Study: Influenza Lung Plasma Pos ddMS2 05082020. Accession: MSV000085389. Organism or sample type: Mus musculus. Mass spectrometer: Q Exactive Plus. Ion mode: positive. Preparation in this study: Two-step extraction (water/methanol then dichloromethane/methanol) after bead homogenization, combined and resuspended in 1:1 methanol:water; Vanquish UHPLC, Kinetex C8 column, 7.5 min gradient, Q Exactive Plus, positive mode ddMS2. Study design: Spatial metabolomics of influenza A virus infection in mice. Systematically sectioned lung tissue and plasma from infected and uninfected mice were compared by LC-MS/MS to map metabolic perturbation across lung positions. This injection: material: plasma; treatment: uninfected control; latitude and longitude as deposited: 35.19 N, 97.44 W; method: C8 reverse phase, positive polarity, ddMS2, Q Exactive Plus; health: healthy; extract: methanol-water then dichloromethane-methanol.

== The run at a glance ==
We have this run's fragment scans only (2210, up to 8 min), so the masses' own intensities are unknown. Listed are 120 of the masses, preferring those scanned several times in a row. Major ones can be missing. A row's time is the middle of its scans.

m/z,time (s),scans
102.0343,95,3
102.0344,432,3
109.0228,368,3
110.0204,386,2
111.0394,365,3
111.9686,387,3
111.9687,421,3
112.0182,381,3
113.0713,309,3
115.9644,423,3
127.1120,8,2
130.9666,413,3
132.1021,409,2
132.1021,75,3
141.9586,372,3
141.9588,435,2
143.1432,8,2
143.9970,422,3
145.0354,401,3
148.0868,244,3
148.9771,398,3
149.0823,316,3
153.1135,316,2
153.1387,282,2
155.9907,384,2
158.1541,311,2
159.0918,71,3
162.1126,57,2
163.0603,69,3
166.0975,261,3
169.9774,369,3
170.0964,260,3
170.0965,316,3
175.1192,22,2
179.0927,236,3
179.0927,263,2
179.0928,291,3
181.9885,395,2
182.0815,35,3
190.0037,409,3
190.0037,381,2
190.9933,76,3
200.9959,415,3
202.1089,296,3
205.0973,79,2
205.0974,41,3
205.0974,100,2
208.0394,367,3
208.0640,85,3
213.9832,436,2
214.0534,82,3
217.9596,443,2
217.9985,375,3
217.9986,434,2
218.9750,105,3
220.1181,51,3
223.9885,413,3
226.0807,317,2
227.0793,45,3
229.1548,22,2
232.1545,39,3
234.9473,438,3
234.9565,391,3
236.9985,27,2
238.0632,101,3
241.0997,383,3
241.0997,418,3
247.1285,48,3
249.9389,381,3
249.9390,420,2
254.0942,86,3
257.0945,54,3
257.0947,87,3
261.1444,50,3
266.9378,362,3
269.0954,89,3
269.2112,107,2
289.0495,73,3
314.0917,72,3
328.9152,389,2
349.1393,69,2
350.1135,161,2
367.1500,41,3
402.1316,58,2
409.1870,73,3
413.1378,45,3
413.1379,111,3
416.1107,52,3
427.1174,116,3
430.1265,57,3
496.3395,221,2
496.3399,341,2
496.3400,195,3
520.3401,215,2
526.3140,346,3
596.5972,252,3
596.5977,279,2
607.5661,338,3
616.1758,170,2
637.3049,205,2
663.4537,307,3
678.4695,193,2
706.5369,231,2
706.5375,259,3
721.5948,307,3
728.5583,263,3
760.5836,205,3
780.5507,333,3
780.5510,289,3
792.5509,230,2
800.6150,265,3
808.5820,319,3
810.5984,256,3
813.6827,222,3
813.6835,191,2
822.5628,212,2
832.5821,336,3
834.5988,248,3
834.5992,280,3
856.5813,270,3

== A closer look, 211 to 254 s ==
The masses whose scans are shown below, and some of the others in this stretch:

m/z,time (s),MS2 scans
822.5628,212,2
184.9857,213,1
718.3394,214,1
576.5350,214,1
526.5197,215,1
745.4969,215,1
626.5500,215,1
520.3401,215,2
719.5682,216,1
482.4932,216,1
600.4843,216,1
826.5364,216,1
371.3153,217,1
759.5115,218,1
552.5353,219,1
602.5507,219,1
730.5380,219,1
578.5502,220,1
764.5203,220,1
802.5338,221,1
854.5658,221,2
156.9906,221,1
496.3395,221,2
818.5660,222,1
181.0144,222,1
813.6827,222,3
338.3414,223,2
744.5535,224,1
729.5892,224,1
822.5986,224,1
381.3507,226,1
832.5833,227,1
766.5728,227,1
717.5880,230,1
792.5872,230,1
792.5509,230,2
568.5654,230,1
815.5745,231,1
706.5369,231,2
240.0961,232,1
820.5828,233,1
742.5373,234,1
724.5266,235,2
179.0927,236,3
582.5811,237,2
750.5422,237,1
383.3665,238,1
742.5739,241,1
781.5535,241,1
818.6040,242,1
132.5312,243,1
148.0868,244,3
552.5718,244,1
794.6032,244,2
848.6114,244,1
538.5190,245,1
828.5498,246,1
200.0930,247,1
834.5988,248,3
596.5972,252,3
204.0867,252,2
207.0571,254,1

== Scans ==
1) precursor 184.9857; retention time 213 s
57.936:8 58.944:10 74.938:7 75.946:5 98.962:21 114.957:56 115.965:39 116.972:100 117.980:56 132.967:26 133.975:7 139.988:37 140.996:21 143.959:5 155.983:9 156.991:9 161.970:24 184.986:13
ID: Likely inorganic or metal-containing ion.

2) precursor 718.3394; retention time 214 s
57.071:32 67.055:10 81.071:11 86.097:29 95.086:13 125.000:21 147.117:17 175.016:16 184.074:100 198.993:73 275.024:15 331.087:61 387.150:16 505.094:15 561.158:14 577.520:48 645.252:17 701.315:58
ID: Precursor loses NH3 to 701.315. Low-mass fragments fit 147.117 C11H15+, 95.086 C7H11+, 86.097 C5H12N+, 81.071 C6H9+, 67.055 C5H7+, 57.071 C4H9+. No formula scored well. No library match.

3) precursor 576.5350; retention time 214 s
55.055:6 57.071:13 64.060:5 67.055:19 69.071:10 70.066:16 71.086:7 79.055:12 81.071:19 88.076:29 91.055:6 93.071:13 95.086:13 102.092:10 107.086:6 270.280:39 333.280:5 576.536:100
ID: Ranked ion formulas (unconfirmed): C37H70NO3+, score 0.87. If C37H70NO3+: fragments: 333.280 C22H37O2+, 270.280 C17H36NO+, 107.086 C8H11+, 102.092 C5H12NO+, 95.086 C7H11+, 93.071 C7H9+, 91.055 C7H7+, 88.076 C4H10NO+, 81.071 C6H9+, 79.055 C6H7+, 71.086 C5H11+, 70.066 C4H8N+, 69.071 C5H9+, 67.055 C5H7+, 57.071 C4H9+, 55.055 C4H7+. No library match.

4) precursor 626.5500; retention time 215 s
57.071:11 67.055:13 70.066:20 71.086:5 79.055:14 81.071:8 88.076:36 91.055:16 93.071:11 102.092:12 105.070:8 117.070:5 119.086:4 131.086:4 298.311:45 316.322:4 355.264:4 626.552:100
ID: Ranked ion formulas (unconfirmed): C41H72NO3+, score 0.85. If C41H72NO3+: fragments: 355.264 C24H35O2+, 316.322 C19H42NO2+, 298.311 C19H40NO+, 131.086 C10H11+, 119.086 C9H11+, 117.070 C9H9+, 105.070 C8H9+, 102.092 C5H12NO+, 93.071 C7H9+, 91.055 C7H7+, 88.076 C4H10NO+, 81.071 C6H9+, 79.055 C6H7+, 71.086 C5H11+, 70.066 C4H8N+, 67.055 C5H7+, 57.071 C4H9+. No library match.

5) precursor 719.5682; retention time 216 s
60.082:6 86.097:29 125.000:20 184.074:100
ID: C39H80N2O7P+; most likely C39H79N2O7P as [M+H]+. No structure assigned.
Peak formulas, by exact mass: 60.082 C3H10N+ | 86.097 C5H12N+ | 125.000 C2H6O4P+ | 184.074 C5H15NO4P+

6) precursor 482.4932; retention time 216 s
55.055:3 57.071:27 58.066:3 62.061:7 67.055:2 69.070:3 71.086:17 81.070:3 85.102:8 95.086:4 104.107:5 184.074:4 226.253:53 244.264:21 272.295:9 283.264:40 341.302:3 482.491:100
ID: Ranked ion formulas (unconfirmed): C31H64NO2+, score 0.88. If right, neutral C31H63NO2, [M+H]+. If C31H64NO2+: peaks explained: 283.264 C18H35O2+, 272.295 C17H38NO+, 244.264 C15H34NO+, 226.253 C15H32N+, 104.107 C5H14NO+, 95.086 C7H11+, 85.102 C6H13+, 81.070 C6H9+, 71.086 C5H11+, 69.070 C5H9+, 67.055 C5H7+, 62.061 C2H8NO+, 58.066 C3H8N+, 57.071 C4H9+, 55.055 C4H7+. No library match.

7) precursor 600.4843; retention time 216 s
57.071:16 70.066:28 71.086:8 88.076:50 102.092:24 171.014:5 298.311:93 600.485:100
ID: Ranked ion formulas (unconfirmed): C34H66NO7+, score 0.86. If C34H66NO7+: fragment formulas: 298.311 C19H40NO+, 102.092 C5H12NO+, 88.076 C4H10NO+, 71.086 C5H11+, 70.066 C4H8N+, 57.071 C4H9+. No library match.

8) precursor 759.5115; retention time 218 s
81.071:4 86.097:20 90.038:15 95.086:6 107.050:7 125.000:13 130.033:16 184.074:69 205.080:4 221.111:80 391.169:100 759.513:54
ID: Low-mass fragments fit 107.050 C7H7O+, 95.086 C7H11+, 86.097 C5H12N+. No formula scored well. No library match.

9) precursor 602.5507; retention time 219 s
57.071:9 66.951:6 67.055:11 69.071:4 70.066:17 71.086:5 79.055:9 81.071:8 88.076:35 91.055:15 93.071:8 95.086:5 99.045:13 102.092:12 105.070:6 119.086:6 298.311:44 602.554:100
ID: Low-mass fragments fit 119.086 C9H11+, 105.070 C8H9+, 102.092 C5H12NO+, 99.045 C5H7O2+, 95.086 C7H11+, 93.071 C7H9+, 91.055 C7H7+, 88.076 C4H10NO+, 81.071 C6H9+, 79.055 C6H7+, 71.086 C5H11+, 70.066 C4H8N+, 69.071 C5H9+, 67.055 C5H7+, 57.071 C4H9+. Often a marker: 91.055 (benzyl or tropylium), 70.066 (proline immonium); isomers are possible. No formula scored well. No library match.

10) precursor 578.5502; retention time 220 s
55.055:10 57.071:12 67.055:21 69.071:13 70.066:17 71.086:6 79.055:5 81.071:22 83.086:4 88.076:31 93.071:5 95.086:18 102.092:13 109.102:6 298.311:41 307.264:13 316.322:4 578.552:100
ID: C37H72NO3+; most likely C37H72NO3 as [M]+. No structure assigned.
Peak formulas, by exact mass: 55.055 C4H7+ | 57.071 C4H9+ | 67.055 C5H7+ | 69.071 C5H9+ | 70.066 C4H8N+ | 71.086 C5H11+ | 79.055 C6H7+ | 81.071 C6H9+ | 83.086 C6H11+ | 88.076 C4H10NO+ | 93.071 C7H9+ | 95.086 C7H11+ | 102.092 C5H12NO+ | 109.102 C8H13+ | 298.311 C19H40NO+ | 307.264 C20H35O2+ | 316.322 C19H42NO2+ | 578.552 C37H72NO3+ (precursor)
Candidates for C37H72NO3 [M]+, with the chance of each: CCCCCC=CCC=CCCCCCCCC(=O)OCC[N+](C)(CCO)CCCCCCCCCCCCCC (in silico) 15% | not listed 85%

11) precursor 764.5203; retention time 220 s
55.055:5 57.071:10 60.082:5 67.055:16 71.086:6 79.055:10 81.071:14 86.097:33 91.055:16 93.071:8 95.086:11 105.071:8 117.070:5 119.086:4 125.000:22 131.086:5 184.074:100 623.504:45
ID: Ion formula probably C43H75NO8P+.
Peak formulas, by exact mass: 55.055 C4H7+ | 57.071 C4H9+ | 60.082 C3H10N+ | 67.055 C5H7+ | 71.086 C5H11+ | 79.055 C6H7+ | 81.071 C6H9+ | 86.097 C5H12N+ | 91.055 C7H7+ | 93.071 C7H9+ | 95.086 C7H11+ | 105.071 C8H9+ | 117.070 C9H9+ | 119.086 C9H11+ | 125.000 C2H6O4P+ | 131.086 C10H11+ | 184.074 C5H15NO4P+

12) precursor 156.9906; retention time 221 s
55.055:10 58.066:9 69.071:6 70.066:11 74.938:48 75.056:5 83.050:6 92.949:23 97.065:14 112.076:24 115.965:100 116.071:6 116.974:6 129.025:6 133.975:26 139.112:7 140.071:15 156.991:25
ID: Likely inorganic or metal-containing ion.

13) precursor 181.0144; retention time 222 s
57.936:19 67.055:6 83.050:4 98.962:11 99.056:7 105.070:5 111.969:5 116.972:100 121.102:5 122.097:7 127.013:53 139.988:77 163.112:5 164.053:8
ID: Likely inorganic or metal-containing ion.

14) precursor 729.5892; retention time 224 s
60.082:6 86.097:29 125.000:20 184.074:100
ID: [M+H]+ of SM 36:2;O2, C41H81N2O6P (rule-based lipid annotation).
Peak formulas, by exact mass: 60.082 C3H10N+ | 86.097 C5H12N+ | 125.000 C2H6O4P+ | 184.074 C5H15NO4P+

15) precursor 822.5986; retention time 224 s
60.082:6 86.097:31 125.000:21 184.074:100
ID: The ion is C47H85NO8P+.
Peak formulas, by exact mass: 60.082 C3H10N+ | 86.097 C5H12N+ | 125.000 C2H6O4P+ | 184.074 C5H15NO4P+

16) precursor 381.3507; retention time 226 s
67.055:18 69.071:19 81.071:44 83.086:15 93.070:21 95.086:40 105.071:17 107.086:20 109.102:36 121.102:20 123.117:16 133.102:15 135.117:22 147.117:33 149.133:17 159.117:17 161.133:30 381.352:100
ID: C28H45+; most likely C28H46O as [M+H-H2O]+. No structure assigned.
Peak formulas, by exact mass: 67.055 C5H7+ | 69.071 C5H9+ | 81.071 C6H9+ | 83.086 C6H11+ | 93.070 C7H9+ | 95.086 C7H11+ | 105.071 C8H9+ | 107.086 C8H11+ | 109.102 C8H13+ | 121.102 C9H13+ | 123.117 C9H15+ | 133.102 C10H13+ | 135.117 C10H15+ | 147.117 C11H15+ | 149.133 C11H17+ | 159.117 C12H15+ | 161.133 C12H17+ | 381.352 C28H45+ (precursor)
Candidates for C28H46O [M+H-H2O]+, with the chance of each: 24-Methylenecholesterol, C=C(CCC(C)C1CCC2C3CC=C4CC(O)CCC4(C)C3CCC12C)C(C)C 12% | not listed 88%

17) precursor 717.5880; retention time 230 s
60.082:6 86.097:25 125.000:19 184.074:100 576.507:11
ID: Lipid: SM 35:1;O2 (C40H81N2O6P, [M+H]+).
Peak formulas, by exact mass: 60.082 C3H10N+ | 86.097 C5H12N+ | 125.000 C2H6O4P+ | 184.074 C5H15NO4P+

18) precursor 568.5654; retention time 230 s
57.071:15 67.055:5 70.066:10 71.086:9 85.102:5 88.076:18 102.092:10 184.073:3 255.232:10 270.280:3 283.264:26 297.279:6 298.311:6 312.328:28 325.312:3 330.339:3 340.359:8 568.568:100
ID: Ion formula probably C36H74NO3+.
Peak formulas, by exact mass: 57.071 C4H9+ | 67.055 C5H7+ | 70.066 C4H8N+ | 71.086 C5H11+ | 85.102 C6H13+ | 88.076 C4H10NO+ | 102.092 C5H12NO+ | 255.232 C16H31O2+ | 270.280 C17H36NO+ | 283.264 C18H35O2+ | 298.311 C19H40NO+ | 312.328 C20H42NO+ | 325.312 C21H41O2+ | 330.339 C20H44NO2+ | 340.359 C22H46NO+ | 568.568 C36H74NO3+ (precursor)

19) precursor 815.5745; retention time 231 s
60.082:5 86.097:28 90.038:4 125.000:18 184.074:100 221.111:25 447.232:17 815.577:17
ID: Low-mass fragments fit 86.097 C5H12N+, 60.082 C3H10N+. No formula scored well. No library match.

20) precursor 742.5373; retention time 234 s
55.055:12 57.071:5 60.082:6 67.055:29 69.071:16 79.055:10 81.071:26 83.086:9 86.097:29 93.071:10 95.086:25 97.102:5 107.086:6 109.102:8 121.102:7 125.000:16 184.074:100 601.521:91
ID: The ion is C39H78NNaO8P+. Another ion of the same compound would help confirm this.
Peak formulas, by exact mass: 55.055 C4H7+ | 57.071 C4H9+ | 60.082 C3H10N+ | 67.055 C5H7+ | 69.071 C5H9+ | 79.055 C6H7+ | 81.071 C6H9+ | 83.086 C6H11+ | 86.097 C5H12N+ | 93.071 C7H9+ | 95.086 C7H11+ | 97.102 C7H13+ | 107.086 C8H11+ | 109.102 C8H13+ | 121.102 C9H13+ | 601.521 C37H70NaO4+ (C2H8NO4P lost)

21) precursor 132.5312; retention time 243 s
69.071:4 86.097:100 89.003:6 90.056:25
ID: No formula scored well. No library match.

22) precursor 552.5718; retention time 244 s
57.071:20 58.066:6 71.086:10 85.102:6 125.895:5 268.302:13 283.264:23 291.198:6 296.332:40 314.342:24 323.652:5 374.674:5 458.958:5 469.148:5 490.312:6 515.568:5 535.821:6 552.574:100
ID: Ion formula probably C36H74NO2+.
Peak formulas, by exact mass: 57.071 C4H9+ | 58.066 C3H8N+ | 71.086 C5H11+ | 85.102 C6H13+ | 268.302 C18H38N+ | 283.264 C18H35O2+ | 296.332 C20H42N+ | 552.574 C36H74NO2+ (precursor)

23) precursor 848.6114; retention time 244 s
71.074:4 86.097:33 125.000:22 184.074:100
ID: C49H87NO8P+; most likely C49H86NO8P as [M+H]+. No structure assigned.
Peak formulas, by exact mass: 86.097 C5H12N+ | 125.000 C2H6O4P+ | 184.074 C5H15NO4P+

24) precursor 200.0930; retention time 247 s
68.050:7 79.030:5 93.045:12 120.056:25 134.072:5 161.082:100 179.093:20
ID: Precursor ion composition C10H10N5+; no structure assigned.
Peak formulas, by exact mass: 68.050 C4H6N+ (C6H4N4 lost) | 79.030 C4H3N2+ (C6H7N3 lost) | 93.045 C5H5N2+ (C5H5N3 lost) | 120.056 C6H6N3+ (C4H4N2 lost) | 134.072 C7H8N3+ (C3H2N2 lost) | 161.082 C8H9N4+ (C2HN lost)

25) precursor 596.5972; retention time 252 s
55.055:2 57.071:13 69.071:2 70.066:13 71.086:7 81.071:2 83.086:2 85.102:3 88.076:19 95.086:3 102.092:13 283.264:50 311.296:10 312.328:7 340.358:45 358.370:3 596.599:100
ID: The ion is C38H78NO3+.
Peak formulas, by exact mass: 55.055 C4H7+ | 57.071 C4H9+ | 69.071 C5H9+ | 71.086 C5H11+ | 81.071 C6H9+ | 83.086 C6H11+ | 85.102 C6H13+ | 95.086 C7H11+ | 283.264 C18H35O2+ | 311.296 C20H39O2+ | 312.328 C20H42NO+ | 340.358 C22H46NO+ | 358.370 C22H48NO2+ | 596.599 C38H78NO3+ (precursor)

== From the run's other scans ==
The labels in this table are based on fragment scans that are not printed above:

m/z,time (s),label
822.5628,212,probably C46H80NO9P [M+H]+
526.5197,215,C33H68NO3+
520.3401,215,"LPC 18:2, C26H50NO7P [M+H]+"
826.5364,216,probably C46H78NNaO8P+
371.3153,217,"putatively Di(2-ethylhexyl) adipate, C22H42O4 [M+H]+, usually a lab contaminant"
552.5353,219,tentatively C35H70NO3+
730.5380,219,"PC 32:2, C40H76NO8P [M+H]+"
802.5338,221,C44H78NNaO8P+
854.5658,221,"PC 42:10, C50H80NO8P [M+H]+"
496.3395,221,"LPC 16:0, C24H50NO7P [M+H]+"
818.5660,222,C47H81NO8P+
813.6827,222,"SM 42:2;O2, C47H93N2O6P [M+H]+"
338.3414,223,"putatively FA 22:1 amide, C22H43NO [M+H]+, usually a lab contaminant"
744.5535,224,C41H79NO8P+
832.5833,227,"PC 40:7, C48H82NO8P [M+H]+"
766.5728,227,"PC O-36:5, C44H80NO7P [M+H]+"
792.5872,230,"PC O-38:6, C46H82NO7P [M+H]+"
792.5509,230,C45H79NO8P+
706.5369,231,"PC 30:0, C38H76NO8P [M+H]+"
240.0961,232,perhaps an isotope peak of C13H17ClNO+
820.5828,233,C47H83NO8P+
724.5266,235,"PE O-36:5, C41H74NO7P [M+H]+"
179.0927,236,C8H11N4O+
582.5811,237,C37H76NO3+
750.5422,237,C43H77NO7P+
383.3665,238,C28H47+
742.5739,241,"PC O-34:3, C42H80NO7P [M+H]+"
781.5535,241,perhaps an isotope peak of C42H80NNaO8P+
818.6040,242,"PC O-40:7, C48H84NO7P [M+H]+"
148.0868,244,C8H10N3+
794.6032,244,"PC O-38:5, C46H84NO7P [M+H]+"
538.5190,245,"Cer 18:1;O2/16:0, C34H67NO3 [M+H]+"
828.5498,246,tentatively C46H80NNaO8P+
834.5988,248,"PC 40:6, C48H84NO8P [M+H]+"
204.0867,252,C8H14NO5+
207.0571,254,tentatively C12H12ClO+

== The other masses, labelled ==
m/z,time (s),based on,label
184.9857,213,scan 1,probably an inorganic or metal-containing ion
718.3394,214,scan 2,no label
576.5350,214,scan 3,no label
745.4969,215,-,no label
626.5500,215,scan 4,no label
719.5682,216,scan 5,probably C39H79N2O7P [M+H]+
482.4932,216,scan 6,no label
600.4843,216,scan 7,no label
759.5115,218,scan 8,no label
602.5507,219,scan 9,no label
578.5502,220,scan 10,probably C37H72NO3 [M]+
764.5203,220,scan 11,tentatively C43H75NO8P+
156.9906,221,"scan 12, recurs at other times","probably an inorganic or metal-containing ion (perhaps background, or a peak's tail)"
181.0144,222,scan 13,probably an inorganic or metal-containing ion
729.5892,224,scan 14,"SM 36:2;O2, C41H81N2O6P [M+H]+"
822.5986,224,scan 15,C47H85NO8P+
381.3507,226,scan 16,probably C28H46O [M+H-H2O]+
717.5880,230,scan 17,"SM 35:1;O2, C40H81N2O6P [M+H]+"
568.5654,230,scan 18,tentatively C36H74NO3+
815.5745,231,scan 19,no label
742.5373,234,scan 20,probably C39H78NNaO8P+
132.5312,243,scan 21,no label
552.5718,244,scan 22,tentatively C36H74NO2+
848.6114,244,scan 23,probably C49H86NO8P [M+H]+
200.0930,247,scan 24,C10H10N5+
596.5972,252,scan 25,C38H78NO3+